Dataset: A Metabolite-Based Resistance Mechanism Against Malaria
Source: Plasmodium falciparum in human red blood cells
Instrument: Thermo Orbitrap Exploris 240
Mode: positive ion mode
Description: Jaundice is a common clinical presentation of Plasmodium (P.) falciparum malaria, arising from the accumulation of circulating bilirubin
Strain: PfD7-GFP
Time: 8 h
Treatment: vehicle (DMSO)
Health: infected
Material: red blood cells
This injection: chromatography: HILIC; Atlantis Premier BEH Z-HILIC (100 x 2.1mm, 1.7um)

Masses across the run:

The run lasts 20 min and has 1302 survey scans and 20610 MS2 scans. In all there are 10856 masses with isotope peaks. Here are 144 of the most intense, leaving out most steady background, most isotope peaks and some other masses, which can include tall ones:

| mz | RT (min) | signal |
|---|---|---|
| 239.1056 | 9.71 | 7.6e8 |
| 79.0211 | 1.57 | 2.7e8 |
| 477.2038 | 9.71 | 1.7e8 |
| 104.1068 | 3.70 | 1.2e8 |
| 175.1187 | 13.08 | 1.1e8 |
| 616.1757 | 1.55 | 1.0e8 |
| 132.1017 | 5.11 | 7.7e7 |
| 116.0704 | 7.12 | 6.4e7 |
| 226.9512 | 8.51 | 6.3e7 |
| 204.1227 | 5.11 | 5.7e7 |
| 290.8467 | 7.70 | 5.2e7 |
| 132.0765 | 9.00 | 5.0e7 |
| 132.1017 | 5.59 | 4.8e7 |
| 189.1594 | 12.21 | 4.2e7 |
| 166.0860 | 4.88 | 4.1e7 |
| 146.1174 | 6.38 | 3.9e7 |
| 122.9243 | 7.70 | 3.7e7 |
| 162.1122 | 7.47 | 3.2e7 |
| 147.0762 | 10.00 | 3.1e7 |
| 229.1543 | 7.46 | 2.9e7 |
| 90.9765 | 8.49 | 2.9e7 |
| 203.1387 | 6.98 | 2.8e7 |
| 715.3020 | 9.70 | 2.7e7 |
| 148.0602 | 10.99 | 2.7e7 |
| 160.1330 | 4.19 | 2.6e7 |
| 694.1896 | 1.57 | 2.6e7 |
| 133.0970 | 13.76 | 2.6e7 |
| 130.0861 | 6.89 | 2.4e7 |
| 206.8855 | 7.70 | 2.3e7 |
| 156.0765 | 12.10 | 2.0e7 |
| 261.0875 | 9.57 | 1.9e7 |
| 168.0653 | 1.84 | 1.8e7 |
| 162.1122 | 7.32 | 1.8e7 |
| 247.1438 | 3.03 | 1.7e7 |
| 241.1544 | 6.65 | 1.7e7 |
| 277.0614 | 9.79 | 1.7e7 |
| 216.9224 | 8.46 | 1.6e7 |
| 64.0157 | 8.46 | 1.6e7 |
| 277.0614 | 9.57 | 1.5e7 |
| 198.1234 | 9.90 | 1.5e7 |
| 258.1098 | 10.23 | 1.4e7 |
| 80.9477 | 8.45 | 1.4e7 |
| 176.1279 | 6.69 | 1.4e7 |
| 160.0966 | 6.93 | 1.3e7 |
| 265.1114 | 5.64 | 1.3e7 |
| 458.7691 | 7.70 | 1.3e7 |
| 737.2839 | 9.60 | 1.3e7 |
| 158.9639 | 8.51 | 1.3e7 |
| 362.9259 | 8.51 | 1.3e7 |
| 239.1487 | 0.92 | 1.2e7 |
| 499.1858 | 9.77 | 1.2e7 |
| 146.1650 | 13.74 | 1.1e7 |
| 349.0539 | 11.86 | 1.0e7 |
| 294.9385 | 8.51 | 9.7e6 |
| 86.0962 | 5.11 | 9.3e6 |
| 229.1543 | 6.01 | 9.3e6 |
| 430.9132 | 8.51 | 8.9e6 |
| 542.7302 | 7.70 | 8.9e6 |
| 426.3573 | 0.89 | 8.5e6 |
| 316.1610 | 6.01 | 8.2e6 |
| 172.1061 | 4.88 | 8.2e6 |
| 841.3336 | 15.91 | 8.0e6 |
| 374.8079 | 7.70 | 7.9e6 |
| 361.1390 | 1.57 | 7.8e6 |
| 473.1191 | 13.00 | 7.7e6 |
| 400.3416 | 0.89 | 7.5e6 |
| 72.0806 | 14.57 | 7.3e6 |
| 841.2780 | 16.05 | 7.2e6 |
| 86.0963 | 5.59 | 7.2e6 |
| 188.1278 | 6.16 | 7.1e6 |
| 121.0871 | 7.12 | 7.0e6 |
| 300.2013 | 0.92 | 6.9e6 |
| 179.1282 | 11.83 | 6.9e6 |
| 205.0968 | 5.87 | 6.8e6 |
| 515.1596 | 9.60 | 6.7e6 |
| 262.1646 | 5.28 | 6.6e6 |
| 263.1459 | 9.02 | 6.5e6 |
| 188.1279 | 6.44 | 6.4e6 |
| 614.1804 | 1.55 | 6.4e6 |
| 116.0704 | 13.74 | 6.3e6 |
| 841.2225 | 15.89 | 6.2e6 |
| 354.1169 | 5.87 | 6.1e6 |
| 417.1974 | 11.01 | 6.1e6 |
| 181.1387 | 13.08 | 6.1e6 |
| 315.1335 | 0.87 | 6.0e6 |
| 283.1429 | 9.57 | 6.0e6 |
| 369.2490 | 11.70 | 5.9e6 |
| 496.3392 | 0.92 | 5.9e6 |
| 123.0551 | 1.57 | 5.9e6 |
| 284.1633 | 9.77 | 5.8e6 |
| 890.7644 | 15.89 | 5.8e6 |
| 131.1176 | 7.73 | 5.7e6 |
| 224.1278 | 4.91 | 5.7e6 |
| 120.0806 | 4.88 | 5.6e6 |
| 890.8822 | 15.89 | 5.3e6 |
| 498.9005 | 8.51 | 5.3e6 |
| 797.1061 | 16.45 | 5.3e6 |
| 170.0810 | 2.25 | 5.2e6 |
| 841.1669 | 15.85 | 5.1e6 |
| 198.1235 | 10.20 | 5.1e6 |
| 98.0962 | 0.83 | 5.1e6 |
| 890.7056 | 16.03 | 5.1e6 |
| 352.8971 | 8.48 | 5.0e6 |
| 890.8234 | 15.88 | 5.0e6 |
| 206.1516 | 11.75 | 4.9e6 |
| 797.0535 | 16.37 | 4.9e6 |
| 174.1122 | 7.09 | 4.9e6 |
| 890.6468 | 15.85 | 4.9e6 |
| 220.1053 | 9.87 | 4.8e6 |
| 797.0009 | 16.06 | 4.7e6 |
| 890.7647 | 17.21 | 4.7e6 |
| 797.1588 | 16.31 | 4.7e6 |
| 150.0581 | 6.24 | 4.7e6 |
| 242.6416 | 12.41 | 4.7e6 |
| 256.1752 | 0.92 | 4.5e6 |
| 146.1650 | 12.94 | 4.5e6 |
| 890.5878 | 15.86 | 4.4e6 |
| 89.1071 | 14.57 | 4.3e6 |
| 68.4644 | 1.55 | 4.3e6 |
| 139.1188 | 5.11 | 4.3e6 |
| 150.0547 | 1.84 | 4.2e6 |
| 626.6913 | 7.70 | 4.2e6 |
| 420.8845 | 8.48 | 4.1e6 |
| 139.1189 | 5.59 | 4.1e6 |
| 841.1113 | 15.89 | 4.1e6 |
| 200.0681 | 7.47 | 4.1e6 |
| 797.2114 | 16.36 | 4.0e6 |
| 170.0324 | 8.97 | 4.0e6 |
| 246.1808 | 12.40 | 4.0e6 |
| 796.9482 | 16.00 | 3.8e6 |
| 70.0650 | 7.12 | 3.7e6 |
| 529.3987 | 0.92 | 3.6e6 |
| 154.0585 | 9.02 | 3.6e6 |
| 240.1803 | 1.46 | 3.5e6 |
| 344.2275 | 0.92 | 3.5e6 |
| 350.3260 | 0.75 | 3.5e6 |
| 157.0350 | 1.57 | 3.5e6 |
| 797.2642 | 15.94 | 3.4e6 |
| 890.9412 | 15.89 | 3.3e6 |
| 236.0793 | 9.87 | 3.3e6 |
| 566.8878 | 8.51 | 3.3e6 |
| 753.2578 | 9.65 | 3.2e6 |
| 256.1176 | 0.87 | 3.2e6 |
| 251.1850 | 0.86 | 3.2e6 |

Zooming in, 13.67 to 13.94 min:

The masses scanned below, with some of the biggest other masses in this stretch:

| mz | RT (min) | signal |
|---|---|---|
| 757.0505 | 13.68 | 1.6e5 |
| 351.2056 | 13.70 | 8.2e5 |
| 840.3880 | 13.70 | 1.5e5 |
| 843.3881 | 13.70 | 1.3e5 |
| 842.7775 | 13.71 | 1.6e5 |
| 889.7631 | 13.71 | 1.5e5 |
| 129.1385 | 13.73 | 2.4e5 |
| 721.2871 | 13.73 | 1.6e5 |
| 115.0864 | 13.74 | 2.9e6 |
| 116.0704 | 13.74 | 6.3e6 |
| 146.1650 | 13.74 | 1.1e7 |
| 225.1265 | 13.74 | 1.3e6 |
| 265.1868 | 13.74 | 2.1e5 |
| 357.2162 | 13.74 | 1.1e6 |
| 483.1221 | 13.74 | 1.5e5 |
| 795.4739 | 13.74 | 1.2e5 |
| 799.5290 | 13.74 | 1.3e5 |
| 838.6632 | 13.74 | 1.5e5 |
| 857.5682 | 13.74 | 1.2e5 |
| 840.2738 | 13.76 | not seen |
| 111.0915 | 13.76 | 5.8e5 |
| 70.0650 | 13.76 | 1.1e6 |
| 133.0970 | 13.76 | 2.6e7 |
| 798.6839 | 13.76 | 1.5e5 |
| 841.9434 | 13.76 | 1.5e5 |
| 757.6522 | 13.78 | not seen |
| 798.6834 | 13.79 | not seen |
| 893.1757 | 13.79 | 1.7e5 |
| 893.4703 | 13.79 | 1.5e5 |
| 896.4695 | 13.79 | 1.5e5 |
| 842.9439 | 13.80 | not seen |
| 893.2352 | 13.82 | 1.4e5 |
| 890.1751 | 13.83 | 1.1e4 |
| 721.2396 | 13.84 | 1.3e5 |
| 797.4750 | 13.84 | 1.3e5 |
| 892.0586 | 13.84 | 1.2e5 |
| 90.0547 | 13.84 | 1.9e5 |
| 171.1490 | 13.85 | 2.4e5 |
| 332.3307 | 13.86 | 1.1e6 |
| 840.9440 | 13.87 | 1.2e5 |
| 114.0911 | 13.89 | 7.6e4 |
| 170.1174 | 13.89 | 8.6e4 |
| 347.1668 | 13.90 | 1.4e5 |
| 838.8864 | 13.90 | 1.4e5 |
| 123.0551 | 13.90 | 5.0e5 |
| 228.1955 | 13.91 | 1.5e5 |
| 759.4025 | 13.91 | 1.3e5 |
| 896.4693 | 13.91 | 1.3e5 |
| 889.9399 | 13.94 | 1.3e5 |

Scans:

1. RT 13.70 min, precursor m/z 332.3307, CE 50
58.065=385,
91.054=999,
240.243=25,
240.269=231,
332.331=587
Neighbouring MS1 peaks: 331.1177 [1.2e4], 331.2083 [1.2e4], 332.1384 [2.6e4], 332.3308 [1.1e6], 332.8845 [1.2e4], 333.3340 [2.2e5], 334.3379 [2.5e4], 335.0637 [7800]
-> [M]+ of C23H42N: Benzyl-dimethyl-tetradecylammonium, CCCCCCCCCCCCCC[N+](C)(C)Cc1ccccc1, or an isomer much like it. Estimated probability 0.96.
Fragment ions:
- 332.331: C23H42N+ (precursor)
- 240.269: C16H34N+ (C7H8 lost)
- 91.054: C7H7+
- 58.065: C3H8N+

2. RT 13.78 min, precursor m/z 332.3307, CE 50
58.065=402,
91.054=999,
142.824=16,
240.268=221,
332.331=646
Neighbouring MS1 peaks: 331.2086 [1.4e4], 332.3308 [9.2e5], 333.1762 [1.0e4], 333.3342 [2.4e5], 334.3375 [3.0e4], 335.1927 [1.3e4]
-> [M]+ of C23H42N: Benzyl-dimethyl-tetradecylammonium, CCCCCCCCCCCCCC[N+](C)(C)Cc1ccccc1, or an isomer much like it. Estimated probability 0.96. Likely class: Benzene and substituted derivatives.
Fragment ions:
- 332.331: C23H42N+ (precursor)
- 240.268: C16H34N+ (C7H8 lost)
- 91.054: C7H7+
- 58.065: C3H8N+

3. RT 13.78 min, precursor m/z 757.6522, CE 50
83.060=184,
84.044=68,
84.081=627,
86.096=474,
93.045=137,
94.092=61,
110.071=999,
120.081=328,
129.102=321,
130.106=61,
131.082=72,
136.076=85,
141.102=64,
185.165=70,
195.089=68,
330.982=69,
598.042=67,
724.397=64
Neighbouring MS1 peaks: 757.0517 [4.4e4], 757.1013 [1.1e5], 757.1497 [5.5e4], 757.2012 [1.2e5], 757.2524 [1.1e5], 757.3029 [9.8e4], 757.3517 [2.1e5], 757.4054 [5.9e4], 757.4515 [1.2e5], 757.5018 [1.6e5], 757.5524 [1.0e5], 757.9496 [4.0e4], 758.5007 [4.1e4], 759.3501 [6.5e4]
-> Low-mass fragments fit 141.102 C7H13N2O+, 131.082 C5H11N2O2+, 129.102 C6H13N2O+, 120.081 C8H10N+, 110.071 C5H8N3+, 93.045 C5H5N2+, 86.096 C5H12N+, 84.081 C5H10N+, 84.044 C4H6NO+, 83.060 C4H7N2+. Commonly read as 120.081 (phenylalanine immonium), 110.071 (histidine immonium), 86.096 (leucine or isoleucine immonium), though other structures fit. Formula: undetermined. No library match.

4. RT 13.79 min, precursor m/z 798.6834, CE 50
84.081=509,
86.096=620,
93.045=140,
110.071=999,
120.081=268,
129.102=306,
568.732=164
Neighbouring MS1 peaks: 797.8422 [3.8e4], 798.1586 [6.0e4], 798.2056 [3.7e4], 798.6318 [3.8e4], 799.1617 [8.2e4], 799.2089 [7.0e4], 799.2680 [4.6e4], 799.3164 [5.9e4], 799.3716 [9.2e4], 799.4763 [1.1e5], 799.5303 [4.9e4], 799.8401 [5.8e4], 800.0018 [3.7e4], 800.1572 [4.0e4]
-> Low-mass fragments fit 129.102 C6H13N2O+, 120.081 C8H10N+, 110.071 C5H8N3+, 93.045 C5H5N2+, 86.096 C5H12N+, 84.081 C5H10N+. Commonly read as 120.081 (phenylalanine immonium), 110.071 (histidine immonium), 86.096 (leucine or isoleucine immonium), though other structures fit. Formula: undetermined. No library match.

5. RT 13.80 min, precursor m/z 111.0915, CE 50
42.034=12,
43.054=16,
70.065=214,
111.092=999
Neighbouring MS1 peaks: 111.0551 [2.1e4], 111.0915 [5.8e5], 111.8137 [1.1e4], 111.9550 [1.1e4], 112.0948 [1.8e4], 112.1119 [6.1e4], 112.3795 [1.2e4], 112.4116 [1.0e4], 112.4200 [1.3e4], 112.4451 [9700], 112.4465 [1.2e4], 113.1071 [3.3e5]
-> Composition C6H11N2+; not identified further. Estimated probability 0.99.
Fragment ions:
- 111.092: C6H11N2+ (precursor)
- 70.065: C4H8N+ (C2H3N lost)
- 43.054: C3H7+ (C3H4N2 lost)
- 42.034: C2H4N+ (C4H7N lost)

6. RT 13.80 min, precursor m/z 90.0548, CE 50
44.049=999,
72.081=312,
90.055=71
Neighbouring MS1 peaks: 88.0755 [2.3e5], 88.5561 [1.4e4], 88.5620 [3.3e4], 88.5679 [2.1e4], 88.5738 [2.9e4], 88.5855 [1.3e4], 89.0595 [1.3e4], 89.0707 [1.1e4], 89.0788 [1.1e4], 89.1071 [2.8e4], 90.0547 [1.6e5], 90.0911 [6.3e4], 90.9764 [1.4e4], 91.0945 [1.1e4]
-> Likely formula C3H7NO2 ([M+H]+, ion C3H8NO2+). Estimated probability 0.99. Likely class: Carboxylic acids and derivatives.
Fragment ions:
- 90.055: C3H8NO2+ (precursor)
- 44.049: C2H6N+ (CH2O2 lost)
Chance of each structure for C3H7NO2 [M+H]+:
- Alanine, CC(N)C(=O)O (26%)
- Sarcosine, CNCC(=O)O (13%)
- none of these (61%)

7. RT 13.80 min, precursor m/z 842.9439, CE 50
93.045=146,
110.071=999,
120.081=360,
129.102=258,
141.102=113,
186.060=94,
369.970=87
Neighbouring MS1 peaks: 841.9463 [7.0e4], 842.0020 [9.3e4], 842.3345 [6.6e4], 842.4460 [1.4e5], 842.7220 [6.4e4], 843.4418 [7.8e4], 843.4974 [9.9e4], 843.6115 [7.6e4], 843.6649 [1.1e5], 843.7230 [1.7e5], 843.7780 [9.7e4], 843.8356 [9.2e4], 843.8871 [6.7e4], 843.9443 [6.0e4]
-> Low-mass fragments fit 141.102 C7H13N2O+, 129.102 C6H13N2O+, 120.081 C8H10N+, 110.071 C5H8N3+, 93.045 C5H5N2+. Commonly read as 120.081 (phenylalanine immonium), 110.071 (histidine immonium), though other structures fit. Formula: undetermined. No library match.

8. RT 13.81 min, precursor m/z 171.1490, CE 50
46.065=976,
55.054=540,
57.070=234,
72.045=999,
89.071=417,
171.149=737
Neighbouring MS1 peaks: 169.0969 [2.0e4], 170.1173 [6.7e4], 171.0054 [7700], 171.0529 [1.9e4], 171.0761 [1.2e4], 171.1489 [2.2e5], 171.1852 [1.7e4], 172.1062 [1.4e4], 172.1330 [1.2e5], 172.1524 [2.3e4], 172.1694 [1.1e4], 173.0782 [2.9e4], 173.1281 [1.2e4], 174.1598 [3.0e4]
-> Likely formula C9H18N2O ([M+H]+, ion C9H19N2O+). Estimated probability 0.99.
Fragment ions:
- 171.149: C9H19N2O+ (precursor)
- 89.071: C3H9N2O+ (C6H10 lost)
- 72.045: C3H6NO+ (C6H13N lost)
- 57.070: C4H9+
- 55.054: C4H7+
- 46.065: C2H8N+
Chance of each structure for C9H18N2O [M+H]+:
- 3-Cyclohexyl-1,1-dimethylurea, CN(C)C(=O)NC1CCCCC1 (31%)
- none of these (69%)

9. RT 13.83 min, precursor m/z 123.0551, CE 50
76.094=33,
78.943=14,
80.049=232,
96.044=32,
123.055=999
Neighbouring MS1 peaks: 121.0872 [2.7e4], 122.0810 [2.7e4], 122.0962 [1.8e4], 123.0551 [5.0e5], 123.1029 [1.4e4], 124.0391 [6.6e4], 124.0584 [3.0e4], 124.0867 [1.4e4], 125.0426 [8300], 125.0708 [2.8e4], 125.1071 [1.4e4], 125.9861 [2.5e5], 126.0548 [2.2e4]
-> Likely formula C6H6N2O ([M+H]+, ion C6H7N2O+). Estimated probability 0.94.
Fragment ions:
- 123.055: C6H7N2O+ (precursor)
- 96.044: C5H6NO+ (HCN lost)
- 80.049: C5H6N+ (HNCO lost)
Chance of each structure for C6H6N2O [M+H]+:
- Nicotinamide, NC(=O)c1cccnc1 (48%)
- Isonicotinamide, NC(=O)c1ccncc1 (24%)
- none of these (28%)

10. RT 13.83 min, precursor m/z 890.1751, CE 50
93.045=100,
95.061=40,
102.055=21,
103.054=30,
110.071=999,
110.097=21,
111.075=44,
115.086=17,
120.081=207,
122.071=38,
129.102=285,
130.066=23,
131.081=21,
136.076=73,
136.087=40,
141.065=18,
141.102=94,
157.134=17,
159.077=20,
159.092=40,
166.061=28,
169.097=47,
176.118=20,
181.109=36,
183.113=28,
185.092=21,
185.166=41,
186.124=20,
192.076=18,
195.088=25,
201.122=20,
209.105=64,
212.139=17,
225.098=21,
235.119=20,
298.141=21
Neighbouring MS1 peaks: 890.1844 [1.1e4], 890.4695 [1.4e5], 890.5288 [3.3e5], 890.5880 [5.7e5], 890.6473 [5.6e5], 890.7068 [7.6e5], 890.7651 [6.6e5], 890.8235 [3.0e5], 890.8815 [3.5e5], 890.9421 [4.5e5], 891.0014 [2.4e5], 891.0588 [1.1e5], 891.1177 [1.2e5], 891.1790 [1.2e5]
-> Low-mass fragments fit 141.102 C7H13N2O+, 136.076 C8H10NO+, 129.102 C6H13N2O+, 120.081 C8H10N+, 110.071 C5H8N3+, 93.045 C5H5N2+. Commonly read as 120.081 (phenylalanine immonium), 110.071 (histidine immonium), though other structures fit. Formula: undetermined. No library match.

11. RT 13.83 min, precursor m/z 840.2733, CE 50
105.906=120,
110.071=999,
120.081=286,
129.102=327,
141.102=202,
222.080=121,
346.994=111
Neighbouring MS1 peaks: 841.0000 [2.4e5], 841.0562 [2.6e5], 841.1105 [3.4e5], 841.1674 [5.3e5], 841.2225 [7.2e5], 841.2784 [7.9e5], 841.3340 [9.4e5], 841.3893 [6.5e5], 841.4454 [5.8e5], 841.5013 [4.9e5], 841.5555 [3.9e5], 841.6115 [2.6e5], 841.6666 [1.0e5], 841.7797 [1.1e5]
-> Low-mass fragments fit 141.102 C7H13N2O+, 129.102 C6H13N2O+, 120.081 C8H10N+, 110.071 C5H8N3+. Commonly read as 120.081 (phenylalanine immonium), 110.071 (histidine immonium), though other structures fit. Formula: undetermined. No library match.

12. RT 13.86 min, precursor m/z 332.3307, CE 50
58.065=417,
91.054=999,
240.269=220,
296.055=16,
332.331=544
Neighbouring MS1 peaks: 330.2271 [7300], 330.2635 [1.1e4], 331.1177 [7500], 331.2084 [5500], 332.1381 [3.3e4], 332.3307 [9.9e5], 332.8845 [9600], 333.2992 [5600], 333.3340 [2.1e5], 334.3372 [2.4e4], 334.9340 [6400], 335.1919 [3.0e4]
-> [M]+ of C23H42N: Benzyl-dimethyl-tetradecylammonium, CCCCCCCCCCCCCC[N+](C)(C)Cc1ccccc1, or an isomer much like it. Estimated probability 0.96. Likely class: Benzene and substituted derivatives.
Fragment ions:
- 332.331: C23H42N+ (precursor)
- 240.269: C16H34N+ (C7H8 lost)
- 91.054: C7H7+
- 58.065: C3H8N+

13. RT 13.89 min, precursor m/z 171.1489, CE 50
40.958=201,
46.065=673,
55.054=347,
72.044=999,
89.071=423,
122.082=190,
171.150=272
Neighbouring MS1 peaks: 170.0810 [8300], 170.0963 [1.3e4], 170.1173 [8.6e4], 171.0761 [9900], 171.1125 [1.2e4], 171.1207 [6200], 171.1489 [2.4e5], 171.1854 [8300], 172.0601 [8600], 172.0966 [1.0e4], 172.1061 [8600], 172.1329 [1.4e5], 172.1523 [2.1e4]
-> Best structure, with high confidence: 3-Cyclohexyl-1,1-dimethylurea, CN(C)C(=O)NC1CCCCC1 (C9H18N2O, [M+H]+). Estimated probability 0.90. Likely class: Organic carbonic acids and derivatives.
Fragment ions:
- 171.150: C9H19N2O+ (precursor)
- 89.071: C3H9N2O+ (C6H10 lost)
- 72.044: C3H6NO+ (C6H13N lost)
- 55.054: C4H7+
- 46.065: C2H8N+
Chance of each structure for C9H18N2O [M+H]+:
- 3-Cyclohexyl-1,1-dimethylurea, CN(C)C(=O)NC1CCCCC1 (90%)
- none of these (10%)

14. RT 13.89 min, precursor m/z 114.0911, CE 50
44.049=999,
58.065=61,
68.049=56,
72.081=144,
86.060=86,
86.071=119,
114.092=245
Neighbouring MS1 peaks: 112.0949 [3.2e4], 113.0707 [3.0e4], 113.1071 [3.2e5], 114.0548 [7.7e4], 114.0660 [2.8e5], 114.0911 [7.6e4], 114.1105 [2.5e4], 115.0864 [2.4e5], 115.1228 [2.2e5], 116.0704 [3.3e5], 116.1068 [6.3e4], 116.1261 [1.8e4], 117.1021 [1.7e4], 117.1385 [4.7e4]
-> Composition C6H12NO+; not identified further. Estimated probability 0.97.
Fragment ions:
- 114.092: C6H12NO+ (precursor)
- 86.060: C4H8NO+ (C2H4 lost)
- 72.081: C4H10N+ (C2H2O lost)
- 68.049: C4H6N+ (C2H6O lost)
- 58.065: C3H8N+ (C3H4O lost)
- 44.049: C2H6N+ (C4H6O lost)

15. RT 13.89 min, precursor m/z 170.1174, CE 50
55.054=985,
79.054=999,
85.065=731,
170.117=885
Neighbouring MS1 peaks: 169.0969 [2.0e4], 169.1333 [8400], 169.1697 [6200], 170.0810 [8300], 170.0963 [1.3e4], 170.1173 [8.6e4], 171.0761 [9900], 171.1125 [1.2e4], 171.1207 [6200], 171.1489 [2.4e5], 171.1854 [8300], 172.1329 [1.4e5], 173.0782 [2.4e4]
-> Composition C9H16NO2+; not identified further. Estimated probability 0.98.
Fragment ions:
- 170.117: C9H16NO2+ (precursor)
- 85.065: C5H9O+ (C4H7NO lost)
- 79.054: C6H7+ (C3H9NO2 lost)
- 55.054: C4H7+

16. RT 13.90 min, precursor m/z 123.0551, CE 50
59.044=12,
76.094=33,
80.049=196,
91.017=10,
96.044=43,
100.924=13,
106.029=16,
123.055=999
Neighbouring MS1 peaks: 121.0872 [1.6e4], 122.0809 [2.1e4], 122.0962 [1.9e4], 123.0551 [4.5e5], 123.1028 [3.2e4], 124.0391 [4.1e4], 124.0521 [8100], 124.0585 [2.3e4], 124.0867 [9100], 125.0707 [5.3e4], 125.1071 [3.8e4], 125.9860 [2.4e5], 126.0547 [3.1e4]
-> Composition C6H7N2O+; not identified further. Estimated probability 1.00. Likely class: Pyridines and derivatives. May be an in-source fragment.
Fragment ions:
- 123.055: C6H7N2O+ (precursor)
- 106.029: C6H4NO+ (NH3 lost)
- 96.044: C5H6NO+ (HCN lost)
- 80.049: C5H6N+ (HNCO lost)

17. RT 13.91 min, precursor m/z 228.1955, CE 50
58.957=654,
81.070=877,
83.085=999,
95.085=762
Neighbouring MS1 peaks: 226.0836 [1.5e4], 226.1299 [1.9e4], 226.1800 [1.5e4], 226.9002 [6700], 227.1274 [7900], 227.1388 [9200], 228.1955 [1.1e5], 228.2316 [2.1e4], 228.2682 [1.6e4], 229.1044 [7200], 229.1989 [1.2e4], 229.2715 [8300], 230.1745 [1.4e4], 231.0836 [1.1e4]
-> Composition C13H26NO2+; not identified further. Estimated probability 1.00.
Fragment ions:
- 95.085: C7H11+
- 83.085: C6H11+
- 81.070: C6H9+

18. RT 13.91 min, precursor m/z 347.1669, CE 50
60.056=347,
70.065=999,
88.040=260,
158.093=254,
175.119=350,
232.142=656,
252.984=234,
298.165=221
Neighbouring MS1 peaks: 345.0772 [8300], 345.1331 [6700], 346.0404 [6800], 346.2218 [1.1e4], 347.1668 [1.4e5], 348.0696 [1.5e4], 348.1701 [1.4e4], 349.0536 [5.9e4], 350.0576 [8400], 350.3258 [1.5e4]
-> Likely formula C12H22N6O6 ([M+H]+, ion C12H23N6O6+). Estimated probability 0.95.
Fragment ions:
- 175.119: C6H15N4O2+
- 158.093: C6H12N3O2+
- 88.040: C3H6NO2+
- 70.065: C4H8N+

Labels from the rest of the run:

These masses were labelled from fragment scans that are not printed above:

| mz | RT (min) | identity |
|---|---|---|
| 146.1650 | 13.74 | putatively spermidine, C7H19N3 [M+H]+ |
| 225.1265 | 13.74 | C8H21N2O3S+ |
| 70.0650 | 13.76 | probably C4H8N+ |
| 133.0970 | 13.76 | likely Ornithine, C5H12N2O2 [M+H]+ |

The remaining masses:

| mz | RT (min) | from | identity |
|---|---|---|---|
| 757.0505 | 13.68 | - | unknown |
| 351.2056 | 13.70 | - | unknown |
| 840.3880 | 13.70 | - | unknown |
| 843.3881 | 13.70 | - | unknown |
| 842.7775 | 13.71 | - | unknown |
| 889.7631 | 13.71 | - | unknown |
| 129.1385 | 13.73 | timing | probably [M+H-NH3]+ of the molecule that gives 146.1650 (putatively spermidine) |
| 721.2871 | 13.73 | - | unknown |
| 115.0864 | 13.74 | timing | probably [M+H-H2O]+ of the molecule that gives 133.0970 (likely Ornithine) |
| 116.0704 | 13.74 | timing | probably [M+H-NH3]+ of the molecule that gives 133.0970 (likely Ornithine) |
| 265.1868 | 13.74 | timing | probably [2M+H]+ of the molecule that gives 133.0970 (likely Ornithine) |
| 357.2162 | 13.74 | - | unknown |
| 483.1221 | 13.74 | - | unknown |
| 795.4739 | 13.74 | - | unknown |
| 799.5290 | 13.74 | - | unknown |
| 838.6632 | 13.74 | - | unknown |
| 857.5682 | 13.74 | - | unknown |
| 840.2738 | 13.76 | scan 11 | unknown |
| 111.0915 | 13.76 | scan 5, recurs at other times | C6H11N2+ (perhaps background, or a peak's tail) |
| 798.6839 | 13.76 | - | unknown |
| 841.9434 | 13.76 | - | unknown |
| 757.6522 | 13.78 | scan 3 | unknown |
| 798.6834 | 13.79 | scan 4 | unknown |
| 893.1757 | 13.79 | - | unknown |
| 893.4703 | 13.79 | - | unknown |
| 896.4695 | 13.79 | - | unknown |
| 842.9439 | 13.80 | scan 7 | unknown |
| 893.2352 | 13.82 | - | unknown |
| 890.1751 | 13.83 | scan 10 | unknown |
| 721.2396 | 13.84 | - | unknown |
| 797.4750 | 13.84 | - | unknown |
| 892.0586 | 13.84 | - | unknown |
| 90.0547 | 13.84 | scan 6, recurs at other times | probably C3H7NO2 [M+H]+ (perhaps background, or a peak's tail) |
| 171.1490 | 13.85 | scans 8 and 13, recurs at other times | 3-Cyclohexyl-1,1-dimethylurea, C9H18N2O [M+H]+ (perhaps background, or a peak's tail) |
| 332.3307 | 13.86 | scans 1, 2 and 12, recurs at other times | Benzyl-dimethyl-tetradecylammonium or an isomer, C23H42N [M]+, usually a lab contaminant (perhaps background, or a peak's tail) |
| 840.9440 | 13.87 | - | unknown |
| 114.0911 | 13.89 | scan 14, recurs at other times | C6H12NO+ (perhaps background, or a peak's tail) |
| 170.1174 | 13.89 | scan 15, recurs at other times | C9H16NO2+ (perhaps background, or a peak's tail) |
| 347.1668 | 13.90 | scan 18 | probably C12H22N6O6 [M+H]+ |
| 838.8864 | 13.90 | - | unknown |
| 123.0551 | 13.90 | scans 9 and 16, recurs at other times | probably C6H6N2O [M+H]+ (perhaps background, or a peak's tail) |
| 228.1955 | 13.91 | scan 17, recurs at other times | C13H26NO2+ (perhaps background, or a peak's tail) |
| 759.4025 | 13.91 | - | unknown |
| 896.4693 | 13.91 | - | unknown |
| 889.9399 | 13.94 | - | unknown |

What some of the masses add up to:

- At 13.74 min, 2 masses probably come from one molecule, putatively spermidine (C7H19N3): 146.1650 [M+H]+ and 129.1385 [M+H-NH3]+.
- At 13.76 min, 4 masses probably come from one molecule, likely Ornithine (C5H12N2O2): 133.0970 [M+H]+, 115.0864 [M+H-H2O]+, 265.1868 [2M+H]+ and 116.0704 [M+H-NH3]+.